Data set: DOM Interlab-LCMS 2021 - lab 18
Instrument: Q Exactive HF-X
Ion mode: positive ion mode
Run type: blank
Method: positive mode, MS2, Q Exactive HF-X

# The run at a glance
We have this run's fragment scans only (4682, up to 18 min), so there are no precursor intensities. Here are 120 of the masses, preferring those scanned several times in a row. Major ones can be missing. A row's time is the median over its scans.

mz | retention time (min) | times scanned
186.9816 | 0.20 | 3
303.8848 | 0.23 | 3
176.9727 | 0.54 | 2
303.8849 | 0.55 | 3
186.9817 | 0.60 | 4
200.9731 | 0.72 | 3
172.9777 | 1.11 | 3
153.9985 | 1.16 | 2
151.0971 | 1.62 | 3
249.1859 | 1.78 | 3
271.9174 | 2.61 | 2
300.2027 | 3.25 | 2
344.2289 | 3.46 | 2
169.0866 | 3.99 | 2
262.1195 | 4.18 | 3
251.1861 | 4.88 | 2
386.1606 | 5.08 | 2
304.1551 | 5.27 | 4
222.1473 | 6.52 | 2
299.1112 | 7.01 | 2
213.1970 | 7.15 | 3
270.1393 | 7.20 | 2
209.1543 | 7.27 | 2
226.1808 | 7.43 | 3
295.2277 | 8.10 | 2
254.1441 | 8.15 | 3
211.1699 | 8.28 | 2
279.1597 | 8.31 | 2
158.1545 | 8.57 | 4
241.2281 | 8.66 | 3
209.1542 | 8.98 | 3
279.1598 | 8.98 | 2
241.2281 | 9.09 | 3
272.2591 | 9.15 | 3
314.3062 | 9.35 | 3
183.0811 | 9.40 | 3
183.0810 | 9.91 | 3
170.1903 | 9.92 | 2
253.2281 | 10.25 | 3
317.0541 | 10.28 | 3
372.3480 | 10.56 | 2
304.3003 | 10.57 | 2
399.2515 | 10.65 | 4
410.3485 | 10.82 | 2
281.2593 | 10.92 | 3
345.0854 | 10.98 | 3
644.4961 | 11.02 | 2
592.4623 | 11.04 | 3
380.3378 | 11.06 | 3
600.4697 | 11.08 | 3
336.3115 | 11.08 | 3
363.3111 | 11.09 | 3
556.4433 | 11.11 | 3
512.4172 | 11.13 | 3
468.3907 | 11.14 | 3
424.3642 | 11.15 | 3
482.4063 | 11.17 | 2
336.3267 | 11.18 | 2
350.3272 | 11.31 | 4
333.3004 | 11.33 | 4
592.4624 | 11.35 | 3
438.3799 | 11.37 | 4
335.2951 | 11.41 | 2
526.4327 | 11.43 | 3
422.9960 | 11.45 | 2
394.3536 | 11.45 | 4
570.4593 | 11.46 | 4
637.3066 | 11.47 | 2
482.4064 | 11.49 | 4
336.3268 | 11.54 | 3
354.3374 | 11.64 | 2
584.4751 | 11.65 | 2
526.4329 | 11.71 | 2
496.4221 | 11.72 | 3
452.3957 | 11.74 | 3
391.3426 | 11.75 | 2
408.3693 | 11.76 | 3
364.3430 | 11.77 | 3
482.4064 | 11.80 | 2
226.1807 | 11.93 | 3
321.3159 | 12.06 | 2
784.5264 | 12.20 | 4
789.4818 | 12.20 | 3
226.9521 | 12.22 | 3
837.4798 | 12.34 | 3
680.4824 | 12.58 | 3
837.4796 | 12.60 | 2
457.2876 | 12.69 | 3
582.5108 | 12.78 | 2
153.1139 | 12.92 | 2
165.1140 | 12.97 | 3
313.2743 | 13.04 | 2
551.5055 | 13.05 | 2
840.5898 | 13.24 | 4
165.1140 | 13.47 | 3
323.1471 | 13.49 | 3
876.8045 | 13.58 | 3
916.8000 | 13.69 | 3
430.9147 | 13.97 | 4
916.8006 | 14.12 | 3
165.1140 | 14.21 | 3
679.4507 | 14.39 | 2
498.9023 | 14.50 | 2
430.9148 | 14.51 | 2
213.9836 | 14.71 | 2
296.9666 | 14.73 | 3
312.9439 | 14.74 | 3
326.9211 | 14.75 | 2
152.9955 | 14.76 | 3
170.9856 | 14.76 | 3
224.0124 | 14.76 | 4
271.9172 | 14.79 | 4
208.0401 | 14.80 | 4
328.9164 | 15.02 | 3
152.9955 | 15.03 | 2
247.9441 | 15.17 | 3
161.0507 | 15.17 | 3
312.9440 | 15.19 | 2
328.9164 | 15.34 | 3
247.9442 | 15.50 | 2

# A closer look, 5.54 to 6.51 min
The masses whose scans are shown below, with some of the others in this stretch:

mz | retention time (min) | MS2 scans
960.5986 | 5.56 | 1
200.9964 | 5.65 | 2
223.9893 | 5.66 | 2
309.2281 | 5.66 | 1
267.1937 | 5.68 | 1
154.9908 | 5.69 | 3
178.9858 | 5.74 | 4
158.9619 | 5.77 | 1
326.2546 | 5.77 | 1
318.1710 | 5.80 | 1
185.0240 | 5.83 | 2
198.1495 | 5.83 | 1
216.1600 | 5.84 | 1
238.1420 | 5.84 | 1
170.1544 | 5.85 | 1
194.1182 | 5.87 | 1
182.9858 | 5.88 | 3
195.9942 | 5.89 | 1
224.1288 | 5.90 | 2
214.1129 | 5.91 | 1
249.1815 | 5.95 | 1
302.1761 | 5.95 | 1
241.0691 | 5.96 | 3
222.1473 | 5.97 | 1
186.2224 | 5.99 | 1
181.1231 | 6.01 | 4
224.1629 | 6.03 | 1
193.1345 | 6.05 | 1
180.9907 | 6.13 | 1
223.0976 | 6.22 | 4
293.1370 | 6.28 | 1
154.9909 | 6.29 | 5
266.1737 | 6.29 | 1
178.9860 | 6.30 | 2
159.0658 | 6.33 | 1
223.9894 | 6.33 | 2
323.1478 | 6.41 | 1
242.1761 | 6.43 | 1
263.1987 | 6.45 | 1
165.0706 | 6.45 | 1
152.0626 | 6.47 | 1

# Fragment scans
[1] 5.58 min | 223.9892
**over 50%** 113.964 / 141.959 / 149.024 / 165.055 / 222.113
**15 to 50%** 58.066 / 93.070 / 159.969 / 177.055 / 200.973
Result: No confident formula. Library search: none.

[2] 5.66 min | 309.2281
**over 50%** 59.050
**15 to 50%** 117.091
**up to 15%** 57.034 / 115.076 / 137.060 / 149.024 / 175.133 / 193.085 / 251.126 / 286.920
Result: Ion C15H33O6+, likely [M+H]+ of C15H32O6; structure open. Likely class: Organooxygen compounds.
Ranked candidates for C15H32O6 [M+H]+: PPG (5), CC(O)COC(C)COC(C)COC(C)COC(C)CO: 0.28; CC(O)COCC(C)OC(C)COCC(C)OC(C)CO: 0.08; CC(O)COC(C)COCC(C)OCC(C)OCC(C)O: 0.04; OCCCOCCCOCCCOCCCOCCCO: 0.03; something else: 0.57

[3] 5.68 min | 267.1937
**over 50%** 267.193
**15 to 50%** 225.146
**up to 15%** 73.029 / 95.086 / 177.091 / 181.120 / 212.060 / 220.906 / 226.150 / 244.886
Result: Losses from the precursor: C3H6 to 225.146. Ion formula probably C14H28NaO3+.
Ranked candidates for C14H28O3 [M+Na]+: hydroxytetradecanoate, CCCCCCCCCCCC(O)CC(=O)O: 0.19; 2-hydroxymyristate, CCCCCCCCCCCCC(O)C(=O)O: 0.05; CC(C)OC(=O)CCCCCCCCCCO (in silico): 0.03; something else: 0.73

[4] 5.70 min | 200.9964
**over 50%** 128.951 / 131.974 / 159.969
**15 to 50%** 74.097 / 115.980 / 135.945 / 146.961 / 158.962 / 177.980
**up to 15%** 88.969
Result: Likely inorganic or metal-containing ion.

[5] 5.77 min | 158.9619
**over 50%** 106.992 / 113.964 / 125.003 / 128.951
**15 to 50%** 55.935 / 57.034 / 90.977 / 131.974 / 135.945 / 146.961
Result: Likely salt cluster ion.

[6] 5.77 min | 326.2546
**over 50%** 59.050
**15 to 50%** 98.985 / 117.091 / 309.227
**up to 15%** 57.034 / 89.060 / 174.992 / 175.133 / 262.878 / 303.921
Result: Losses from the precursor: NH3 to 309.227. Peaks explained: 117.091 C6H13O2+, 59.050 C3H7O+. Tentatively PPG (5), CC(O)COC(C)COC(C)COC(C)COC(C)CO or a related isomer (C15H32O6, [M+NH4]+).
Ranked candidates for C15H32O6 [M+NH4]+: PPG (5), CC(O)COC(C)COC(C)COC(C)COC(C)CO: 0.38; OCCCOCCCOCCCOCCCOCCCO: 0.22; something else: 0.40

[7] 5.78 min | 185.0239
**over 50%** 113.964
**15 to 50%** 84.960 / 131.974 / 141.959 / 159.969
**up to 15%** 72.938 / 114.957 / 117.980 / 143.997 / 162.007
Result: Likely inorganic or metal-containing ion.

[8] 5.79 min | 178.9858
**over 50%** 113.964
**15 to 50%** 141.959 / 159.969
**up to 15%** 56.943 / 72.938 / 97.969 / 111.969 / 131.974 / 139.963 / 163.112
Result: Likely inorganic or metal-containing ion.

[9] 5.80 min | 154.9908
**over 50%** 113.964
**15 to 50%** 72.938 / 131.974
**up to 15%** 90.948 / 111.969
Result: Likely inorganic or metal-containing ion.

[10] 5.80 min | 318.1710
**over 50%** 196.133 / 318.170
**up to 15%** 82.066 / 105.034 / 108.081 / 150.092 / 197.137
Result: cocaethylene, C18H23NO4, [M+H]+, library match (level 2). SMILES CCOC(=O)C1C(OC(=O)c2ccccc2)CC2CCC1N2C

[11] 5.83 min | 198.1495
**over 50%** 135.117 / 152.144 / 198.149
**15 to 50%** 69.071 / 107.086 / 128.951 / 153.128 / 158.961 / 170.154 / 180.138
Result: Losses from the precursor: H2O to 180.138, CH3NO to 153.128, CH2O2 to 152.144, C3H9NO2 to 107.086. Ion formula probably C11H20NO2+.

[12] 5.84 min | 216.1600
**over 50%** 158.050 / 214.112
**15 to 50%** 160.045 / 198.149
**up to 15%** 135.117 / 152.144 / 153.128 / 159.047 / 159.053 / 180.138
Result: Losses from the precursor: H2O to 198.149. The ion is C11H22NO3+. Some main peaks are unassigned, so the spectrum may be mixed.

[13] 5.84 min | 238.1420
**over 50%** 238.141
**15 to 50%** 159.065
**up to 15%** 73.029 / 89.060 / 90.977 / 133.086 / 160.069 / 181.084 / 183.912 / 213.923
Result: Fragments: 181.084 C8H14NaO3+, 73.029 C3H5O2+. Tentatively Hexaminolevulinate, CCCCCCOC(=O)CCC(=O)CN (C11H21NO3, [M+Na]+). Likely class: Carboxylic acids and derivatives.
Ranked candidates for C11H21NO3 [M+Na]+: Hexaminolevulinate, CCCCCCOC(=O)CCC(=O)CN: 0.57; ethyl 4-oxo-4-(pentylamino)butanoate, CCCCCNC(=O)CCC(=O)OCC: 0.03; something else: 0.40

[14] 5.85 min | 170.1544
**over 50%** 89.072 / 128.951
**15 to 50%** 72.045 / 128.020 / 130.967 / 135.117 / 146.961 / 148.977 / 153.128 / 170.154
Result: Losses from the precursor: NH3 to 153.128, H2O + NH3 to 135.117. Fragment formulas: 153.128 C10H17O+, 135.117 C10H15+, 72.045 C3H6NO+. Ion formula probably C10H20NO+. Some main peaks are unassigned, so the spectrum may be mixed.

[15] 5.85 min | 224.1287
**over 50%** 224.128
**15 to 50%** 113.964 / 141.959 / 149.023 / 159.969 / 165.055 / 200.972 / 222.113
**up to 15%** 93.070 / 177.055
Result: Losses from the precursor: C3H9N to 165.055. Ion formula probably C12H18NO3+. This ion alone may not settle the call.

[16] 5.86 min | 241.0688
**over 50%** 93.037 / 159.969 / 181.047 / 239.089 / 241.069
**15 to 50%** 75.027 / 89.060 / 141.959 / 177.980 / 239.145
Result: Losses from the precursor: C2H4O2 to 181.047. Peaks explained: 181.047 C7H10NaO4+, 89.060 C4H9O2+. Tentatively triacetin, CC(=O)OCC(COC(C)=O)OC(C)=O or a related isomer (C9H14O6, [M+Na]+).

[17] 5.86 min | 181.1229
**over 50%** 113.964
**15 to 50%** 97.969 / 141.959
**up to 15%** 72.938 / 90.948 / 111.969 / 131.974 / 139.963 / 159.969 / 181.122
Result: Likely inorganic or metal-containing ion.

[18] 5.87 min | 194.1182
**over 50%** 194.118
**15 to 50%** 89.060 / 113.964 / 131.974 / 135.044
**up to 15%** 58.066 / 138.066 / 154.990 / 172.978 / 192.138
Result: Losses from the precursor: C3H9N to 135.044. Ion formula probably C11H16NO2+.

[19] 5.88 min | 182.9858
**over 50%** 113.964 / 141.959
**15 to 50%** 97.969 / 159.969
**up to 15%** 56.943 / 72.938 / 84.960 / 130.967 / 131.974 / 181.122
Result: Likely inorganic or metal-containing ion.

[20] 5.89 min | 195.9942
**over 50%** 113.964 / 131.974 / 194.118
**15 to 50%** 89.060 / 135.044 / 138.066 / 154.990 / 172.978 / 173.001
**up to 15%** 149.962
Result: No confident formula. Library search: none.

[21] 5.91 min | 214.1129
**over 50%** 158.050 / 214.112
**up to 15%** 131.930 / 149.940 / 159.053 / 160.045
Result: Losses from the precursor: C4H8 to 158.050. Tentatively CSc1nc(N)nc(NC(C)(C)C)n1 or a related isomer (C8H15N5S, [M+H]+).
Ranked candidates for C8H15N5S [M+H]+: CSc1nc(N)nc(NC(C)(C)C)n1: 0.47; something else: 0.53

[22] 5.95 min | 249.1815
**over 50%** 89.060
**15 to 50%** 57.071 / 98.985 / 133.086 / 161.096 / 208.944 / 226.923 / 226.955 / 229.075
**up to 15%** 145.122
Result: Ion formula probably C11H25N2O4+.

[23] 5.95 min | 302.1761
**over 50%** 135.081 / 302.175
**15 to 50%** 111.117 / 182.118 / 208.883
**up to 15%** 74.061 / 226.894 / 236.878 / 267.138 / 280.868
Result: The ion is C18H24NO3+.

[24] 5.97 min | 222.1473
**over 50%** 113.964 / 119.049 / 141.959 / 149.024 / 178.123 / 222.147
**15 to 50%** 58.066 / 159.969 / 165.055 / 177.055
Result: Fragments with one fitting formula: 58.066 C3H8N+. No confident formula. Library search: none.

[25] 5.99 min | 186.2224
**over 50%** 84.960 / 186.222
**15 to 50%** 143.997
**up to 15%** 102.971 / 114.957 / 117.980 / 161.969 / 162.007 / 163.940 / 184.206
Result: Ion formula probably C12H28N+. The call may need more than this one scan. Some main peaks are unassigned, so the spectrum may be mixed.

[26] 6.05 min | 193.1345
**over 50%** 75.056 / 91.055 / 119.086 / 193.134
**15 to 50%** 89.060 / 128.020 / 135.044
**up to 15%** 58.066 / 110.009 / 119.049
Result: Tentatively 1-methyl-1-(1-phenylpropan-2-yl)urea, CC(Cc1ccccc1)N(C)C(N)=O (C11H16N2O, [M+H]+).
Ranked candidates for C11H16N2O [M+H]+: 1-methyl-1-(1-phenylpropan-2-yl)urea, CC(Cc1ccccc1)N(C)C(N)=O: 0.58; something else: 0.42

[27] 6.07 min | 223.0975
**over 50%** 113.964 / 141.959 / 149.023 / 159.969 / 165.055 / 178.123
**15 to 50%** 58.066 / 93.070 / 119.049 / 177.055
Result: Losses from the precursor: C2H6O to 177.055. Assigned ions: 165.055 C9H9O3+, 149.023 C8H5O3+, 119.049 C8H7O+. Ion C12H15O4+, likely [M+H]+ of C12H14O4; structure open.

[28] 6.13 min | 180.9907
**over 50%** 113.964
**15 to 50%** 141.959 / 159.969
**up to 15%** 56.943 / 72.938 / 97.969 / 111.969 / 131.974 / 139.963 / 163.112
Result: Likely inorganic or metal-containing ion.

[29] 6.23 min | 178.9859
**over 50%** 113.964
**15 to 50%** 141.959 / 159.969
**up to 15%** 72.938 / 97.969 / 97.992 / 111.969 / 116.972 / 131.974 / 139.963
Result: Likely inorganic or metal-containing ion.

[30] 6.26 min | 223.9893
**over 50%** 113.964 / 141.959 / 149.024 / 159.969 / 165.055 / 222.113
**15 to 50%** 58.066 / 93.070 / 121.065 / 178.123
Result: No confident formula. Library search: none.

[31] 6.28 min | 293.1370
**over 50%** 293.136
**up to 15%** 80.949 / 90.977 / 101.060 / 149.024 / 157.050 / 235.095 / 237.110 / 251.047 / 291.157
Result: Fragments: 237.110 C11H18NaO4+, 235.095 C11H16NaO4+, 101.060 C5H9O2+. Ion formula probably C14H22NaO5+.

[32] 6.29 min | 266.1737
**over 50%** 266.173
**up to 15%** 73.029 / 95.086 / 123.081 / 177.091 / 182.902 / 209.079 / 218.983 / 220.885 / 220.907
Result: Fragments with one fitting formula: 123.081 C8H11O+, 95.086 C7H11+, 73.029 C3H5O2+. No confident formula. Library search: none.

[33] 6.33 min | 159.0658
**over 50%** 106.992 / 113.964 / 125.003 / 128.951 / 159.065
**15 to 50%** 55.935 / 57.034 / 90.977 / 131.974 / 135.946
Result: The ion is C7H11O4+. May be an in-source fragment. Some main peaks are unassigned, so the spectrum may be mixed.

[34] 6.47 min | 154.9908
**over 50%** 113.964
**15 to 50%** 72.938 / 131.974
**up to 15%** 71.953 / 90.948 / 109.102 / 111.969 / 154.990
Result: Likely inorganic or metal-containing ion.

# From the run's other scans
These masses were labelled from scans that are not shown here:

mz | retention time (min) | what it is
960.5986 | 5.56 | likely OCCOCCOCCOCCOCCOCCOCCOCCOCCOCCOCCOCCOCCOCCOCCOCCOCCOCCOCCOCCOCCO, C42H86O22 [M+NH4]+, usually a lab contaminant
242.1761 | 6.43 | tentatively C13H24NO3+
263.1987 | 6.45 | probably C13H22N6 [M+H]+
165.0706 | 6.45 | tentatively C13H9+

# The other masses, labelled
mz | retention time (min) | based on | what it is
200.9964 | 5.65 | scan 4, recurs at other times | probably an inorganic or metal-containing ion (perhaps background, or a peak's tail)
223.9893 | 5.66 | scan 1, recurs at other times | no label (perhaps background, or a peak's tail)
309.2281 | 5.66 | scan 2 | probably C15H32O6 [M+H]+
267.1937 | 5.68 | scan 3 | tentatively C14H28NaO3+
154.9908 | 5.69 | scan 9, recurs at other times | probably an inorganic or metal-containing ion (perhaps background, or a peak's tail)
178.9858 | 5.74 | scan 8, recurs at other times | probably an inorganic or metal-containing ion (perhaps background, or a peak's tail)
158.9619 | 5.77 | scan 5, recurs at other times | probably a salt cluster ion (perhaps background, or a peak's tail)
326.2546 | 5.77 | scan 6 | tentatively PPG (5) or an isomer, C15H32O6 [M+NH4]+, usually a lab contaminant
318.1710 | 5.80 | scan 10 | putatively cocaethylene, C18H23NO4 [M+H]+
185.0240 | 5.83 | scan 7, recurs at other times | probably an inorganic or metal-containing ion (perhaps background, or a peak's tail)
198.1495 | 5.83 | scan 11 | tentatively C11H20NO2+
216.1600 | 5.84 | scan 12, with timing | probably [M+H]+ of the molecule that gives 238.1420 (tentatively Hexaminolevulinate)
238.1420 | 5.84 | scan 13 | tentatively Hexaminolevulinate, C11H21NO3 [M+Na]+
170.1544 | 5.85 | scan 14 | tentatively C10H20NO+ (the spectrum may be mixed)
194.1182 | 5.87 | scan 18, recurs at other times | tentatively C11H16NO2+ (perhaps background, or a peak's tail)
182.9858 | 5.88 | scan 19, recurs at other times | probably an inorganic or metal-containing ion (perhaps background, or a peak's tail)
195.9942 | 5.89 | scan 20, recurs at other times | no label (perhaps background, or a peak's tail)
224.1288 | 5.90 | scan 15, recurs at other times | tentatively C12H18NO3+ (perhaps background, or a peak's tail)
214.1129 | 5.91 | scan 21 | tentatively CSc1nc(N)nc(NC(C)(C)C)n1 or an isomer, C8H15N5S [M+H]+
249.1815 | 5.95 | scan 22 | tentatively C11H25N2O4+
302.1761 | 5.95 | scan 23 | C18H24NO3+
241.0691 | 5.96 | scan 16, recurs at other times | tentatively triacetin or an isomer, C9H14O6 [M+Na]+ (perhaps background, or a peak's tail)
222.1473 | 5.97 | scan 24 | no label
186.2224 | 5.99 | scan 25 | tentatively C12H28N+ (the spectrum may be mixed)
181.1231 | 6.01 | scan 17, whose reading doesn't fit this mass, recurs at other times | no label (perhaps background, or a peak's tail)
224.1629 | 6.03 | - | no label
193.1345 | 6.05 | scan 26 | tentatively 1-methyl-1-(1-phenylpropan-2-yl)urea, C11H16N2O [M+H]+
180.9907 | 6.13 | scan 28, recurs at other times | probably an inorganic or metal-containing ion (perhaps background, or a peak's tail)
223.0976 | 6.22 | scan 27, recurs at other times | probably C12H14O4 [M+H]+ (perhaps background, or a peak's tail)
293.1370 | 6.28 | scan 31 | tentatively C14H22NaO5+
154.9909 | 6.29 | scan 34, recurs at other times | probably an inorganic or metal-containing ion (perhaps background, or a peak's tail)
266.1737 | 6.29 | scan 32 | no label
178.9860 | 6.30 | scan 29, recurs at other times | probably an inorganic or metal-containing ion (perhaps background, or a peak's tail)
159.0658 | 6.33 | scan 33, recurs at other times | probably C7H11O4+ (the spectrum may be mixed) (perhaps background, or a peak's tail)
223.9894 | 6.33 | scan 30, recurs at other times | no label (perhaps background, or a peak's tail)
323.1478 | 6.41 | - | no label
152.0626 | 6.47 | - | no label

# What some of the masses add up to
- At 5.84 min, 2 masses probably come from one molecule, tentatively Hexaminolevulinate (C11H21NO3): 238.1420 [M+Na]+ and 216.1600 [M+H]+.